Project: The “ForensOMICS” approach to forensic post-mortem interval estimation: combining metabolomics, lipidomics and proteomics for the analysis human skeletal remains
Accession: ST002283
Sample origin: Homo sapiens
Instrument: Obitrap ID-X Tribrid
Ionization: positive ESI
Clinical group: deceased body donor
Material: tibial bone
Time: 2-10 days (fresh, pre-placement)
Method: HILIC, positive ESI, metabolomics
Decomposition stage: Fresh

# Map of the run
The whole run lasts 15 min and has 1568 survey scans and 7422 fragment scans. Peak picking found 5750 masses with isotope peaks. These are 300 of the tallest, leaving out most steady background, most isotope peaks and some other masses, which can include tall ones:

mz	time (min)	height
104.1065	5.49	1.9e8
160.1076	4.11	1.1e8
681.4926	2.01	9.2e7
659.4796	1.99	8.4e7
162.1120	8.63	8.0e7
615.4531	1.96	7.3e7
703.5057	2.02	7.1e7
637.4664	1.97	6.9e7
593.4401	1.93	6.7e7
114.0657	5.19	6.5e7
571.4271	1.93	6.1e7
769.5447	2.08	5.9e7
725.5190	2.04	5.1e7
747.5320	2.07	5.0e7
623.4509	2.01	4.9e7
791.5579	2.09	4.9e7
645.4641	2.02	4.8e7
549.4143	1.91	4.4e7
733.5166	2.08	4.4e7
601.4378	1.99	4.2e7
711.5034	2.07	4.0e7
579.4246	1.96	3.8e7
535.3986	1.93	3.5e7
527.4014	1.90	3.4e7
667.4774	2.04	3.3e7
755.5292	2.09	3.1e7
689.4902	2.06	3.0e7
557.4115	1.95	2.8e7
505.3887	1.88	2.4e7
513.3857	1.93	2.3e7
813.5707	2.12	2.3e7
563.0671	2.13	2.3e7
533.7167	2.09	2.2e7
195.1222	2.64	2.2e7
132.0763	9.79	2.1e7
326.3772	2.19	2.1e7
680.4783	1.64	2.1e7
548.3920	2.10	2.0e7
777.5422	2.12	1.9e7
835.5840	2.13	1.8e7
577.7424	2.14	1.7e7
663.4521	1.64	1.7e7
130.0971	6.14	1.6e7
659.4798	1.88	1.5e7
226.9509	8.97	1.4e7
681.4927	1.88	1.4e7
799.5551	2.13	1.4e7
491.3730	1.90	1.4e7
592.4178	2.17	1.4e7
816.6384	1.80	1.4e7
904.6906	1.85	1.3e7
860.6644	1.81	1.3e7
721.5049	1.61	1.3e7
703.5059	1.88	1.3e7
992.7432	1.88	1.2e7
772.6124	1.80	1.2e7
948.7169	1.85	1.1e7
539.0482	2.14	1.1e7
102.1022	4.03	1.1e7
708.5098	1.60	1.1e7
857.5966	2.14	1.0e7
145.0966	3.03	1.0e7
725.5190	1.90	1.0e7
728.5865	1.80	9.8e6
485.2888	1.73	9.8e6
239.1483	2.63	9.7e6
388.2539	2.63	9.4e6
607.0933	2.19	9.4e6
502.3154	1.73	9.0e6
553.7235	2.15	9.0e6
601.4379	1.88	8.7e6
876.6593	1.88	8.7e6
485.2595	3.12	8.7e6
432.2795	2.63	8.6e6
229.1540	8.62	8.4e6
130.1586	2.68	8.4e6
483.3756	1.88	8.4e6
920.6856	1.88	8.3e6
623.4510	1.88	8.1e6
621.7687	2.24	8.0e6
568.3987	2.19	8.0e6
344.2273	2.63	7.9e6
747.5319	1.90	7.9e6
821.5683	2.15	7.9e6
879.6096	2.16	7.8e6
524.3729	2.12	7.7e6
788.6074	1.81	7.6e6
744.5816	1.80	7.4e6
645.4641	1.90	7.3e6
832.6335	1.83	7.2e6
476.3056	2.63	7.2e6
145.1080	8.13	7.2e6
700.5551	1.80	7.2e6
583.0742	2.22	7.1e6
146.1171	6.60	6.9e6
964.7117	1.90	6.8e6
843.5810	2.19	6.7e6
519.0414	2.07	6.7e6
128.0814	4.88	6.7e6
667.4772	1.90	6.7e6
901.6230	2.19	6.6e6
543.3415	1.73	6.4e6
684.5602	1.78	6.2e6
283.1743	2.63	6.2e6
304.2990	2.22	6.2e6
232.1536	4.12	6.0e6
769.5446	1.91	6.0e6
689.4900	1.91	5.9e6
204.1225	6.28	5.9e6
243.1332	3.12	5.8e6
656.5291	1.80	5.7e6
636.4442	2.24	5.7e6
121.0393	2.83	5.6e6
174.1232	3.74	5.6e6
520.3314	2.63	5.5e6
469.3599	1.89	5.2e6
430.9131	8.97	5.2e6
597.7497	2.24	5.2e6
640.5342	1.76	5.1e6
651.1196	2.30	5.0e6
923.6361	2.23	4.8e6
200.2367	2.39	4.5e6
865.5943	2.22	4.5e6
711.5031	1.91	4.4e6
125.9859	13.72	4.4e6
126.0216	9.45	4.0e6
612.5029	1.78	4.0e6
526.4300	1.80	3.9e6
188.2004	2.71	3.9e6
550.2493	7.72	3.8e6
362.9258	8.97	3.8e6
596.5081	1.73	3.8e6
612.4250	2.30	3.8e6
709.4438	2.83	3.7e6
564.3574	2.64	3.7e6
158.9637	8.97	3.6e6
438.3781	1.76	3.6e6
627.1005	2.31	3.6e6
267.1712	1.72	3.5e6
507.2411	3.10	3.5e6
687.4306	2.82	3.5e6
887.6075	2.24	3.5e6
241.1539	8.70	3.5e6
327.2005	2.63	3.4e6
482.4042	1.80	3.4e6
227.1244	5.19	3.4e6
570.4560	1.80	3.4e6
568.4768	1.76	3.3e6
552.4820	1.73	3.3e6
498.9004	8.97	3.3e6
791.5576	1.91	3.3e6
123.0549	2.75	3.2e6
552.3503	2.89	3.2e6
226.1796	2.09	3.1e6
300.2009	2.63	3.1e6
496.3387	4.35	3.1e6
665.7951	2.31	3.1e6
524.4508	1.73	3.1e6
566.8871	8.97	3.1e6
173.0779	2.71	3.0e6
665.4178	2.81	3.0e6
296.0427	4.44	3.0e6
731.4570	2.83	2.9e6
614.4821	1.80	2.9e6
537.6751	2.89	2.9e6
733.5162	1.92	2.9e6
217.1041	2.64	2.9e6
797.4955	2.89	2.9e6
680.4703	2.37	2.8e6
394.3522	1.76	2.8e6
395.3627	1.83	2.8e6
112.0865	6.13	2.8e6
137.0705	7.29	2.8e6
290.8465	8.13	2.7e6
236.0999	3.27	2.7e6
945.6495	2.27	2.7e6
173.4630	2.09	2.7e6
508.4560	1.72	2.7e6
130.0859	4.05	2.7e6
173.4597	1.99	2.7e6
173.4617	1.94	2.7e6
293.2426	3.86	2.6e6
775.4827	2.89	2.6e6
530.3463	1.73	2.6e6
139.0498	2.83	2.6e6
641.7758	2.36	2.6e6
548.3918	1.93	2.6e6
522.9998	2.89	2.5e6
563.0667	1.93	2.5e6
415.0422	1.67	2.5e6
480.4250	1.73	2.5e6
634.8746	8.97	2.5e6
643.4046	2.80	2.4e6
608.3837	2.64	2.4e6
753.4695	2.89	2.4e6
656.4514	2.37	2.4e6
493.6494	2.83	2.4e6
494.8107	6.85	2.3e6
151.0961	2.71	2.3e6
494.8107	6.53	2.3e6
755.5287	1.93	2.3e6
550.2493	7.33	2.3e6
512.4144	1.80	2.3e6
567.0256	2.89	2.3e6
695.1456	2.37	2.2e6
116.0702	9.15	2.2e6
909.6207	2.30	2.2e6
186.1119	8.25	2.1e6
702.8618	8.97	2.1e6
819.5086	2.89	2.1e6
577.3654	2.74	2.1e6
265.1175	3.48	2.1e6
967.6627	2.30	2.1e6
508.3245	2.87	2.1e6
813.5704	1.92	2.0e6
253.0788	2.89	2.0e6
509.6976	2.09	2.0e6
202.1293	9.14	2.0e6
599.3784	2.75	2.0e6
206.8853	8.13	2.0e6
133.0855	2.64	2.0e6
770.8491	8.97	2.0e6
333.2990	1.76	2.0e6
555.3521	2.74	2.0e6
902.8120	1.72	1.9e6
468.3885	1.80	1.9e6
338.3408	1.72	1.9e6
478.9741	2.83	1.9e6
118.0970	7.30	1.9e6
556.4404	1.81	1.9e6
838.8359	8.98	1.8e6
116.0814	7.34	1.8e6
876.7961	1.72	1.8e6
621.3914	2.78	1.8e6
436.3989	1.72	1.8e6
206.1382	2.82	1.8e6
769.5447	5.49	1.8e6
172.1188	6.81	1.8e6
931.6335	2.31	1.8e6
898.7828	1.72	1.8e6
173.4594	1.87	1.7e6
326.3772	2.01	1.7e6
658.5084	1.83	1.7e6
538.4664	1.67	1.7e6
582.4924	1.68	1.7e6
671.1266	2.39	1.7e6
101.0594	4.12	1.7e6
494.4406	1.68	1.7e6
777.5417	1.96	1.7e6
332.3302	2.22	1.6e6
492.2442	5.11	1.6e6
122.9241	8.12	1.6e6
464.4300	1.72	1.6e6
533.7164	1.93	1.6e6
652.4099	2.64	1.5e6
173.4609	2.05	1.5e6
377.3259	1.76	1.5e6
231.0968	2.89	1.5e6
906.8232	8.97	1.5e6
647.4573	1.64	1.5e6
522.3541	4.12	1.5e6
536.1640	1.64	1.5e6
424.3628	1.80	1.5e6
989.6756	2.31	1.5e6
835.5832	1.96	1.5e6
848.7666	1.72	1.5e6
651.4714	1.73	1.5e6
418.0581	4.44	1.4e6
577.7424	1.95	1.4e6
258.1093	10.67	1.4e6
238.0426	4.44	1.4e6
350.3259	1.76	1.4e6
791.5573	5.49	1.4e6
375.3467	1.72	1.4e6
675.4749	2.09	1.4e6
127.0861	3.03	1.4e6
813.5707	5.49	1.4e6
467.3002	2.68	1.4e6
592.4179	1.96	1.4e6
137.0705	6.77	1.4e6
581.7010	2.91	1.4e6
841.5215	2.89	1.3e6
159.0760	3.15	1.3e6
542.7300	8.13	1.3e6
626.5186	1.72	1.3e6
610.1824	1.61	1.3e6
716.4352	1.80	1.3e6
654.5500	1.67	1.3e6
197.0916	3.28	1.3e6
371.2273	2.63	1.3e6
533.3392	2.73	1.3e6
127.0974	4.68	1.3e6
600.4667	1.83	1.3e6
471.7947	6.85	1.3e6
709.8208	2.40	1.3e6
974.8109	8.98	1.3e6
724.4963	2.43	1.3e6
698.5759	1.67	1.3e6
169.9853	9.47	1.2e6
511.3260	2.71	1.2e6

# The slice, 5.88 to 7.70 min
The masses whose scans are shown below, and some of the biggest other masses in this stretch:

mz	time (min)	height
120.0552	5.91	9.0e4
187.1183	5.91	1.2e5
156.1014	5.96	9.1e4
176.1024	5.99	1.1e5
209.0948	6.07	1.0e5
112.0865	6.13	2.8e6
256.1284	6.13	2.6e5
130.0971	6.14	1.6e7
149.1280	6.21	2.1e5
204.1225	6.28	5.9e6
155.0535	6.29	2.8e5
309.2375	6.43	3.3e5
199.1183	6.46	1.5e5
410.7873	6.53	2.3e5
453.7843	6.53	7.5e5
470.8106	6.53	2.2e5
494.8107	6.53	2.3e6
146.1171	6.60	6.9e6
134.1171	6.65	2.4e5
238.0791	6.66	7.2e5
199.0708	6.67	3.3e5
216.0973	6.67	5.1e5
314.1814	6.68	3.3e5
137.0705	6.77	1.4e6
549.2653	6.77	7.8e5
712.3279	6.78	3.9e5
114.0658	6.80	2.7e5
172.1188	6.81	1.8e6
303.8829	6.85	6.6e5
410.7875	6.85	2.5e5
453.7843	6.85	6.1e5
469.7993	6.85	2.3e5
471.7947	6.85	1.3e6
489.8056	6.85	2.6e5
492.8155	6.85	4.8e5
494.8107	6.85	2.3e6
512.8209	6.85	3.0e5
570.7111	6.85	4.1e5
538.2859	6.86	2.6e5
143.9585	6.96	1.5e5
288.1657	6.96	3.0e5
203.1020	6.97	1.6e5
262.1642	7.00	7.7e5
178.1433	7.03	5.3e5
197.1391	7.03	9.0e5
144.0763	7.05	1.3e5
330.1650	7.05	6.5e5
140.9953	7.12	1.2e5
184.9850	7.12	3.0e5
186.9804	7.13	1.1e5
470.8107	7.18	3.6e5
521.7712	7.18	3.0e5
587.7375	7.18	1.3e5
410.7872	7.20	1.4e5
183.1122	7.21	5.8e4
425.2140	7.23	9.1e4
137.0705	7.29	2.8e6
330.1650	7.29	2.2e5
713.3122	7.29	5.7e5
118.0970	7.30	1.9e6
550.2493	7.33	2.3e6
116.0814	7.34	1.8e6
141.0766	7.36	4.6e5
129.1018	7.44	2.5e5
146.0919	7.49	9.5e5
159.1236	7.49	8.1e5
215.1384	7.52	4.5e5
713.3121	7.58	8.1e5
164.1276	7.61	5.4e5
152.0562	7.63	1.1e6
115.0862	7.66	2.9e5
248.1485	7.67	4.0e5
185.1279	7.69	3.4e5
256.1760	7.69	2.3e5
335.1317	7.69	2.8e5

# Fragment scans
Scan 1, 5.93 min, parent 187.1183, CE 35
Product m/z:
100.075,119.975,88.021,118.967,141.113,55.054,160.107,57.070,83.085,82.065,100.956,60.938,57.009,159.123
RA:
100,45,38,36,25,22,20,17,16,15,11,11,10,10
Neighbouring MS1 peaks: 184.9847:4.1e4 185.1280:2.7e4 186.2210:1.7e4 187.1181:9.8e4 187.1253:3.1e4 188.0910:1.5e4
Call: The ion is C7H15N4O2+. Confidence 0.95.
Fragment ions: 55.054: C4H7+; 57.070: C4H9+; 82.065: C5H8N+; 100.075: C5H10NO+; 141.113: C6H13N4+; 159.123: C6H15N4O+; 160.107: C6H14N3O2+

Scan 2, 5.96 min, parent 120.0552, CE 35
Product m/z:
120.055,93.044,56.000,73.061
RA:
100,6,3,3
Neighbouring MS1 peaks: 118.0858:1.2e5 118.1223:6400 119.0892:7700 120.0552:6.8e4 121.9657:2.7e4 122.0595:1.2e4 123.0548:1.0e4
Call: Likely formula C6H5N3 ([M+H]+, ion C6H6N3+). Confidence 0.95.
Fragment ions: 93.044: C5H5N2+; 120.055: C6H6N3+ precursor
Candidates for C6H5N3 [M+H]+, with the chance of each: 1H-imidazo[4,5-b]pyridine, c1cnc2nc[nH]c2c1, p=0.37; Pyrazolopyrimidine, c1cnc2ccnn2c1, p=0.18; imidazo[1,2-a]pyrazine, c1cn2ccnc2cn1, p=0.05; none of these, p=0.40

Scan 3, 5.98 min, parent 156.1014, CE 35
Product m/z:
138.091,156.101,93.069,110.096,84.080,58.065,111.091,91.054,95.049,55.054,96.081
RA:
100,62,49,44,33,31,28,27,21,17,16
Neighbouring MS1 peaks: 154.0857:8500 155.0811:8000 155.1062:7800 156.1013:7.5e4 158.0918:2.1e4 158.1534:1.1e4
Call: The ion is C8H14NO2+. Confidence 0.99.
Fragment ions: 55.054: C4H7+; 58.065: C3H8N+; 84.080: C5H10N+; 91.054: C7H7+; 93.069: C7H9+; 95.049: C6H7O+; 96.081: C6H10N+; 110.096: C7H12N+; 138.091: C8H12NO+; 156.101: C8H14NO2+ precursor

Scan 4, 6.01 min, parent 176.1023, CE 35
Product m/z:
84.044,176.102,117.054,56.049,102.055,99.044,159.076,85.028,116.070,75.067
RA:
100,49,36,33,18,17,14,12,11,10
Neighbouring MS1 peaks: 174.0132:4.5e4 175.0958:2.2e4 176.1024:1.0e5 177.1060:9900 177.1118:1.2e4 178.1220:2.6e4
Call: Likely formula C6H13N3O3 ([M+H]+, ion C6H14N3O3+). Confidence 0.98.
Fragment ions: 56.049: C3H6N+; 84.044: C4H6NO+; 85.028: C4H5O2+; 99.044: C5H7O2+; 102.055: C4H8NO2+; 116.070: C5H10NO2+; 117.054: C5H9O3+; 159.076: C6H11N2O3+; 176.102: C6H14N3O3+ precursor
Candidates for C6H13N3O3 [M+H]+, with the chance of each: COC(=O)CC(O)CN=C(N)N (in silico), p=0.13; none of these, p=0.87

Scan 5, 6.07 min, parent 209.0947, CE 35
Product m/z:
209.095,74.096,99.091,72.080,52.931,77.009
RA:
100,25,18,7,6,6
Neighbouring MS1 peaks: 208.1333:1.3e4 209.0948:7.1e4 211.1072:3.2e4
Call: Best ion formula, uncertain: C7H17N2O3S+. Confidence 0.50.
Fragment ions: 72.080: C4H10N+; 74.096: C4H12N+; 99.091: C5H11N2+; 209.095: C7H17N2O3S+ precursor

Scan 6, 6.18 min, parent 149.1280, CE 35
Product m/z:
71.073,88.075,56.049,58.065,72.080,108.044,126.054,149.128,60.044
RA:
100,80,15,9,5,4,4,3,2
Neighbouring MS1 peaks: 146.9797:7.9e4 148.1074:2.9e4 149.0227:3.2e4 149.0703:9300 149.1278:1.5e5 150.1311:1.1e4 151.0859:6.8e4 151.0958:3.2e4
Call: The ion is C6H17N2O2+. Confidence 0.99.
Fragment ions: 56.049: C3H6N+; 58.065: C3H8N+; 72.080: C4H10N+; 88.075: C4H10NO+; 149.128: C6H17N2O2+ precursor

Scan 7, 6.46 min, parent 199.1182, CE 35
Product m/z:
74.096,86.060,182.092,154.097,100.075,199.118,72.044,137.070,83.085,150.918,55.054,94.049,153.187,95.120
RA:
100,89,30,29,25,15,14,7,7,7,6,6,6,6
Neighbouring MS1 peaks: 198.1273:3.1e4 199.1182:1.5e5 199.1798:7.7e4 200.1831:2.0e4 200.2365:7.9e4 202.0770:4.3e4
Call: The ion is C8H15N4O2+. Confidence 0.95.
Fragment ions: 55.054: C4H7+; 72.044: C3H6NO+; 74.096: C4H12N+; 83.085: C6H11+; 86.060: C4H8NO+; 100.075: C5H10NO+; 137.070: C7H9N2O+; 154.097: C7H12N3O+; 182.092: C8H12N3O2+; 199.118: C8H15N4O2+ precursor

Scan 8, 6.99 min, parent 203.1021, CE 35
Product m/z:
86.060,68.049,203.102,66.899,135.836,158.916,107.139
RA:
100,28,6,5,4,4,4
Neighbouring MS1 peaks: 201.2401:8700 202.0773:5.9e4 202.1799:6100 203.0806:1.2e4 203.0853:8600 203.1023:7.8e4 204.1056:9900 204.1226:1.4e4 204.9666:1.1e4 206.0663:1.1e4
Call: The ion is C8H15N2O4+. Confidence 0.93.
Fragment ions: 68.049: C4H6N+; 86.060: C4H8NO+; 203.102: C8H15N2O4+ precursor
Candidates for C8H14N2O4 [M+H]+, with the chance of each: Hydroxyprolyl-Alanine, CC(NC(=O)C1CC(O)CN1)C(=O)O, p=0.28; H-Ala-Hyp-OH, CC(N)C(=O)N1CC(O)CC1C(=O)O, p=0.15; none of these, p=0.57

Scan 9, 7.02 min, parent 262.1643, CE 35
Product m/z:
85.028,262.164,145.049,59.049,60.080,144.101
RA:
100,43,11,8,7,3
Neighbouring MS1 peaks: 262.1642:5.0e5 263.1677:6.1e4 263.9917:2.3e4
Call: acylcarnitine; CAR 5:0;O; C12H23NO5; [M+H]+. Only the carbons, unsaturation and extra oxygens of the chain are known.
Fragment ions: 59.049: C3H7O+; 60.080: C3H10N+; 85.028: C4H5O2+; 145.049: C6H9O4+; 262.164: C12H24NO5+ precursor

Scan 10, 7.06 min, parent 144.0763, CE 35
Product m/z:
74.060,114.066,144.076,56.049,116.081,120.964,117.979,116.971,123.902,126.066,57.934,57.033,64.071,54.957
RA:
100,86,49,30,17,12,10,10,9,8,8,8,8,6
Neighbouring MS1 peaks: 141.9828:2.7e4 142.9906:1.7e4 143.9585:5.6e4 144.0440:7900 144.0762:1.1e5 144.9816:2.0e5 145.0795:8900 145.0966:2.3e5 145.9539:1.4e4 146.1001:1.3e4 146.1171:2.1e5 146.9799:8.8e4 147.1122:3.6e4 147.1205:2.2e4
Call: Likely formula C5H9N3O2 ([M+H]+, ion C5H10N3O2+). Confidence 0.87.
Fragment ions: 56.049: C3H6N+; 57.033: C3H5O+; 74.060: C3H8NO+; 114.066: C4H8N3O+; 116.081: C4H10N3O+; 126.066: C5H8N3O+; 144.076: C5H10N3O2+ precursor

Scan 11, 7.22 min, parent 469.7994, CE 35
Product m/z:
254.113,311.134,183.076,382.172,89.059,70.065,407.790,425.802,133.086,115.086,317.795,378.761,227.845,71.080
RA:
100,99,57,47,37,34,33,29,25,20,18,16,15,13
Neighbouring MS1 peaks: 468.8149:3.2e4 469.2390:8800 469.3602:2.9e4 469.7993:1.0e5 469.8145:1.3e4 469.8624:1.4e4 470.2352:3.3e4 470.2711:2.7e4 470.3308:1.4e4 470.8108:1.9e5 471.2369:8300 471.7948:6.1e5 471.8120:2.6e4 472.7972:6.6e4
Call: Likely inorganic or metal-containing ion. This scan alone may not settle the call. Confidence 0.78. The spectrum may be mixed.

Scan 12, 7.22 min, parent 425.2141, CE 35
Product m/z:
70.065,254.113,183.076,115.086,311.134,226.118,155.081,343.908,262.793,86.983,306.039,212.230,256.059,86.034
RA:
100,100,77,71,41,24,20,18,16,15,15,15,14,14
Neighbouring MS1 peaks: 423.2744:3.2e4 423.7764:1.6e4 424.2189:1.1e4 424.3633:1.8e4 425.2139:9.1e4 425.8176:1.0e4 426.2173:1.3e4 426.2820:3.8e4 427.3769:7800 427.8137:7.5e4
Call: Likely formula C18H28N6O6 ([M+H]+, ion C18H29N6O6+). Confidence 0.76.
Fragment ions: 70.065: C4H8N+; 115.086: C5H11N2O+; 155.081: C7H11N2O2+; 183.076: C8H11N2O3+; 226.118: C10H16N3O3+; 254.113: C11H16N3O4+; 311.134: C13H19N4O5+

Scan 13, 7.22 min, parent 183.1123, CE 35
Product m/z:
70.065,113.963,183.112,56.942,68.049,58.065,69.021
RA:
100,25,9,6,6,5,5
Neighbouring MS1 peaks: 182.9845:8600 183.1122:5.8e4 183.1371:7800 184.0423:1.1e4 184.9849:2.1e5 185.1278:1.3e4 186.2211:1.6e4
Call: Best ion formula, uncertain: C9H15N2O2+. Confidence 0.80.
Fragment ions: 58.065: C3H8N+; 68.049: C4H6N+; 70.065: C4H8N+; 183.112: C9H15N2O2+ precursor

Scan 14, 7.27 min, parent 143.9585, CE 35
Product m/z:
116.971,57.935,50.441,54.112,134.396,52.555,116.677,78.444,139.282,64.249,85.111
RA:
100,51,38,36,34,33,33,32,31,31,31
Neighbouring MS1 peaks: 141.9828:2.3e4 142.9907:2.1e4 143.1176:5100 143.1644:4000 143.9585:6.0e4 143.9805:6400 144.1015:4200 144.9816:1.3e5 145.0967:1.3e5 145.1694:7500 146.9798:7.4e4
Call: Likely inorganic or metal-containing ion. This scan alone may not settle the call. Confidence 0.78.

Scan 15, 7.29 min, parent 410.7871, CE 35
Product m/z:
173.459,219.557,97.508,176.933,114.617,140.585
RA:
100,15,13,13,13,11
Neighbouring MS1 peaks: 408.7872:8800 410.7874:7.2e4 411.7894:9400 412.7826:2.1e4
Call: Likely inorganic or metal-containing ion. This scan alone may not settle the call. Confidence 0.78.

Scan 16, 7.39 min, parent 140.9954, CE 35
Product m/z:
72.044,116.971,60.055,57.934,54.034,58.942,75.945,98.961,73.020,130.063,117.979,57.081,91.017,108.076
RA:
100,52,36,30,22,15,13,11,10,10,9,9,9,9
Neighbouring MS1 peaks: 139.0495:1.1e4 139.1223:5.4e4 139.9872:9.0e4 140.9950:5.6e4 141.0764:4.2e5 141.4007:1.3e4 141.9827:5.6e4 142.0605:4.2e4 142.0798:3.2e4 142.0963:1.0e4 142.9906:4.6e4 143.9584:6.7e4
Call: Likely inorganic or metal-containing ion. This scan alone may not settle the call. Confidence 0.78. The spectrum may be mixed.

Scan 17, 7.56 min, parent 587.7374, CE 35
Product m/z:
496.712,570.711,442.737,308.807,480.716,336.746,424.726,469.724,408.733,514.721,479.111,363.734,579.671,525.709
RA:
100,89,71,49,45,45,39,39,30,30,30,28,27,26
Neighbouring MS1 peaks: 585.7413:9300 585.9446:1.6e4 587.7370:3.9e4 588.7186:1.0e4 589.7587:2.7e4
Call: Likely inorganic or metal-containing ion. Confidence 0.80.

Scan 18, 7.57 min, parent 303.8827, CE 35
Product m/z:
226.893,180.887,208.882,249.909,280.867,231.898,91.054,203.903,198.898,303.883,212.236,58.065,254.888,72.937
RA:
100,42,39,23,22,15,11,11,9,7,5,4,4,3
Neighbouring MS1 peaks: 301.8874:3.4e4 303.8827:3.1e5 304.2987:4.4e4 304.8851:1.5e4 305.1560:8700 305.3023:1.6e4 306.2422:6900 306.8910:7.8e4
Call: Likely inorganic or metal-containing ion. Confidence 0.80.

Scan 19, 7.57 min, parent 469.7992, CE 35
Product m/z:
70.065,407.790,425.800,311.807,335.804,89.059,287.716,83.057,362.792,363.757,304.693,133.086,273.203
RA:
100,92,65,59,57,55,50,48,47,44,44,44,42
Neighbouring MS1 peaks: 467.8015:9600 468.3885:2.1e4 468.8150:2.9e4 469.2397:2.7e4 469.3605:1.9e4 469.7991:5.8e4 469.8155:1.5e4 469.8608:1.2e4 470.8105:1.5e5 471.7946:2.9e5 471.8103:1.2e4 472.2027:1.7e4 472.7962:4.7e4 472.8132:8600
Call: Likely inorganic or metal-containing ion. Confidence 0.65. The spectrum may be mixed.

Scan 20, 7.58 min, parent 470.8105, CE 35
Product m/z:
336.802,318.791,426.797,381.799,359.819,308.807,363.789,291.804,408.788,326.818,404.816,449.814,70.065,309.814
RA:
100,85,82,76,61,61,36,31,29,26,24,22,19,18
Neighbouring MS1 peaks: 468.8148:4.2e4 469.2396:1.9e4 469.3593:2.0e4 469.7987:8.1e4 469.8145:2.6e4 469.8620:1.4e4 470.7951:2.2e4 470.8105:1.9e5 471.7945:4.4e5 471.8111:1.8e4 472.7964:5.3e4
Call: Likely inorganic or metal-containing ion. Confidence 0.80.

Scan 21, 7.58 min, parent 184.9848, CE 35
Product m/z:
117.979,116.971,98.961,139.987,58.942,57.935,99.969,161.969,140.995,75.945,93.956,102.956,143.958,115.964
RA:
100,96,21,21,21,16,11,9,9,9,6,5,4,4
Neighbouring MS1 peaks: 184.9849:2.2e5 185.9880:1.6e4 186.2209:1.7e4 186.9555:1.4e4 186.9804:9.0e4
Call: Likely inorganic or metal-containing ion. Confidence 0.80.

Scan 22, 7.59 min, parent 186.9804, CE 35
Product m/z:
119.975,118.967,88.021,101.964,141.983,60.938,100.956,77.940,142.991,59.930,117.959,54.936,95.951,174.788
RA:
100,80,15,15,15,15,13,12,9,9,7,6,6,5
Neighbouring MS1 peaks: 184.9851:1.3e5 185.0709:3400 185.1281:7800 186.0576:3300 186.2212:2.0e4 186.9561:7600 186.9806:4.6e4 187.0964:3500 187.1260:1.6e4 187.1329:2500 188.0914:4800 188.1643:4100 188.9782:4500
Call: Likely inorganic or metal-containing ion. Confidence 0.80.

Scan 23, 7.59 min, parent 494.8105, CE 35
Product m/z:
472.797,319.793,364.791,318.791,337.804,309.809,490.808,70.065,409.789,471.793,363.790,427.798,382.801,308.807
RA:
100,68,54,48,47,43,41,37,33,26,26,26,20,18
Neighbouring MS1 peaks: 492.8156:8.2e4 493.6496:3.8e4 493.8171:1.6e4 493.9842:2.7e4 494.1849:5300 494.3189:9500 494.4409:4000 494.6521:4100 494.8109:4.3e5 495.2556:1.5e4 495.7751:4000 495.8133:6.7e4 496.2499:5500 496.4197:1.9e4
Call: Likely inorganic or metal-containing ion. Confidence 0.80.

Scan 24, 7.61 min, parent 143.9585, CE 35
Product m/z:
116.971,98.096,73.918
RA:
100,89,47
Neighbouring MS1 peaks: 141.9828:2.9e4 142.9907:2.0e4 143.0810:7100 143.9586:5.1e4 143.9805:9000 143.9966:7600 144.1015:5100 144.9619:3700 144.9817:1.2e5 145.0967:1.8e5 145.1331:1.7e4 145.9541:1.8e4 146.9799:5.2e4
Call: Likely inorganic or metal-containing ion. This scan alone may not settle the call. Confidence 0.78.

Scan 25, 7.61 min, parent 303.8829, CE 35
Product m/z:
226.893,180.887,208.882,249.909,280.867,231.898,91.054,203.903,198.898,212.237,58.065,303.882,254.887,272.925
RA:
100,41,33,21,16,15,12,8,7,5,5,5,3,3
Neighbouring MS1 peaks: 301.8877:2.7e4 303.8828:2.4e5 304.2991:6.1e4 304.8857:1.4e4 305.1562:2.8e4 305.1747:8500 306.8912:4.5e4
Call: Likely inorganic or metal-containing ion. Confidence 0.80.

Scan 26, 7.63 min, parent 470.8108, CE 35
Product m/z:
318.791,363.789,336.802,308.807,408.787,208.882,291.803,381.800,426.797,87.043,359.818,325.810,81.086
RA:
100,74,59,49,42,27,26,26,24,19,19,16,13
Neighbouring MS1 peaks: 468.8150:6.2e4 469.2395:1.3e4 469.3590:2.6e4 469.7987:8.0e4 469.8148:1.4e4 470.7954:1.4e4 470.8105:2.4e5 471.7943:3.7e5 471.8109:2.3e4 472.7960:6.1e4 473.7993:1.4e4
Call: Likely inorganic or metal-containing ion. Confidence 0.80.

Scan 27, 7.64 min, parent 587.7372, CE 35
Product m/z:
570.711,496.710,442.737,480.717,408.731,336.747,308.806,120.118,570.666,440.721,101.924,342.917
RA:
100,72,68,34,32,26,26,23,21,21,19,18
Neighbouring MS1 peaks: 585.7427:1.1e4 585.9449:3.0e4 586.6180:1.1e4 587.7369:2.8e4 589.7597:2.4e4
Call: Likely inorganic or metal-containing ion. Confidence 0.80.

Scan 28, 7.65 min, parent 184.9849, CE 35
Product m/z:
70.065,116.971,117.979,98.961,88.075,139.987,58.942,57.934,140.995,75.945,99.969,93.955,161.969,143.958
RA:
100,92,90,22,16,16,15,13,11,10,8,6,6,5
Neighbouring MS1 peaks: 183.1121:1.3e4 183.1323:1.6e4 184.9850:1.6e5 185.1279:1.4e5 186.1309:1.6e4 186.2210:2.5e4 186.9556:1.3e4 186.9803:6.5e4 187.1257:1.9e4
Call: Likely inorganic or metal-containing ion. Confidence 0.80.

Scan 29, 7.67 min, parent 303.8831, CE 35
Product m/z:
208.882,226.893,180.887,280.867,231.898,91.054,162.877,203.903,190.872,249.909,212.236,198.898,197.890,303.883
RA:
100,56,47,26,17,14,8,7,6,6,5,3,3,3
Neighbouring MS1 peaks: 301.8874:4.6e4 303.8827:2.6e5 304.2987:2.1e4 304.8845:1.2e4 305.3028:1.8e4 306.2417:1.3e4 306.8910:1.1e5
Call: Likely inorganic or metal-containing ion. Confidence 0.80.

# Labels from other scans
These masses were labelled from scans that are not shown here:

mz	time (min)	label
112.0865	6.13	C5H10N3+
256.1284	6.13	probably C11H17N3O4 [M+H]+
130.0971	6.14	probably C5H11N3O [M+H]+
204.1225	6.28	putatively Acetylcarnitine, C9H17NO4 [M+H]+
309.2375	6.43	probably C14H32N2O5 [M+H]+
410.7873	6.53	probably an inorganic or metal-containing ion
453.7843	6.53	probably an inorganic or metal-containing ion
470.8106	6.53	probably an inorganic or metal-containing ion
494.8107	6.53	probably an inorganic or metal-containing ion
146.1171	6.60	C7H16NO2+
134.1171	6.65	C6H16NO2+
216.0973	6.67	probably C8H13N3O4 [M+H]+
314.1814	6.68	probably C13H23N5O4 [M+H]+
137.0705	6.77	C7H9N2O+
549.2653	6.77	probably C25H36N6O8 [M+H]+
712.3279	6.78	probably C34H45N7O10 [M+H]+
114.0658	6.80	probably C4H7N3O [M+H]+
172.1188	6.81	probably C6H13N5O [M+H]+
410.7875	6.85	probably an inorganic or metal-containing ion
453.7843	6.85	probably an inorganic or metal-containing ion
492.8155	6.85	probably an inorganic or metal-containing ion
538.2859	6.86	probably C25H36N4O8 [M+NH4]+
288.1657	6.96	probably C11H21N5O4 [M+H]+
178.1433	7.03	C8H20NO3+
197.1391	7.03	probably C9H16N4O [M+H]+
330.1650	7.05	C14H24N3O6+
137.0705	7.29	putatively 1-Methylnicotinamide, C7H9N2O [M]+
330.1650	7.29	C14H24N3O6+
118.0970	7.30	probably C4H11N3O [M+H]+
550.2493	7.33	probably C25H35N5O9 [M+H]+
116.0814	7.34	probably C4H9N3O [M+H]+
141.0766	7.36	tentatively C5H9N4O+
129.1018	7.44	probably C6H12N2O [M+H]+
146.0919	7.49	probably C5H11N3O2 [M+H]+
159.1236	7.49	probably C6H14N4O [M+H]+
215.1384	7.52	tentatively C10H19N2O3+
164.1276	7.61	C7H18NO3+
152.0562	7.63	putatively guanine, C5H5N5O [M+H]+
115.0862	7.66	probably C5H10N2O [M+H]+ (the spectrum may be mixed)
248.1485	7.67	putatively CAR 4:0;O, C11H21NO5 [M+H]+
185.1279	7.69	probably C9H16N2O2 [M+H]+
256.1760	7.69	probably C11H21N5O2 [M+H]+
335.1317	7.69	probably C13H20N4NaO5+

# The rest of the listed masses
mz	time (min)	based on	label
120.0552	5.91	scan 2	probably C6H5N3 [M+H]+
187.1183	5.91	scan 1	C7H15N4O2+
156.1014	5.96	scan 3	C8H14NO2+
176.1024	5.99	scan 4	probably C6H13N3O3 [M+H]+
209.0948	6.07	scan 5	tentatively C7H17N2O3S+
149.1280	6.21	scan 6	C6H17N2O2+
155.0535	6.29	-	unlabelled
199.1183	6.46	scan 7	C8H15N4O2+
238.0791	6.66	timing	probably [M+Na]+ of the molecule that gives 216.0973 (C8H13N3O4)
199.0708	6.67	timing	probably [M+H-NH3]+ of the molecule that gives 216.0973 (C8H13N3O4)
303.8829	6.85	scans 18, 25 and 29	probably an inorganic or metal-containing ion
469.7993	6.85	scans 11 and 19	probably an inorganic or metal-containing ion
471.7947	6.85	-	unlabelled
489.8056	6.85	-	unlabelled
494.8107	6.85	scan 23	probably an inorganic or metal-containing ion
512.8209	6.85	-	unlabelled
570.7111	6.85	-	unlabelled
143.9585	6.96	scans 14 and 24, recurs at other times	probably an inorganic or metal-containing ion (perhaps background, or a peak's tail)
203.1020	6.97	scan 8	C8H15N2O4+
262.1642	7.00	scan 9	CAR 5:0;O, C12H23NO5 [M+H]+
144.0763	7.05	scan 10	probably C5H9N3O2 [M+H]+
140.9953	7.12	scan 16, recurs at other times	probably an inorganic or metal-containing ion (perhaps background, or a peak's tail)
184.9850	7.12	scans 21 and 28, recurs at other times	probably an inorganic or metal-containing ion (perhaps background, or a peak's tail)
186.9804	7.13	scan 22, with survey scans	probably an isotope peak of 184.9850
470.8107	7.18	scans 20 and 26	probably an inorganic or metal-containing ion
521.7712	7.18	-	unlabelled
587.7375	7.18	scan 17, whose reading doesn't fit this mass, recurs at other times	unlabelled (perhaps background, or a peak's tail)
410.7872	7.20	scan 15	probably an inorganic or metal-containing ion
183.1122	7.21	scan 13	tentatively C9H15N2O2+
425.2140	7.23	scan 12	probably C18H28N6O6 [M+H]+
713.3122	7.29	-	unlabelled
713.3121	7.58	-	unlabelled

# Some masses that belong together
- At 6.67 min, 3 masses probably come from one molecule, C8H13N3O4: 216.0973 [M+H]+, 238.0791 [M+Na]+ and 199.0708 [M+H-NH3]+.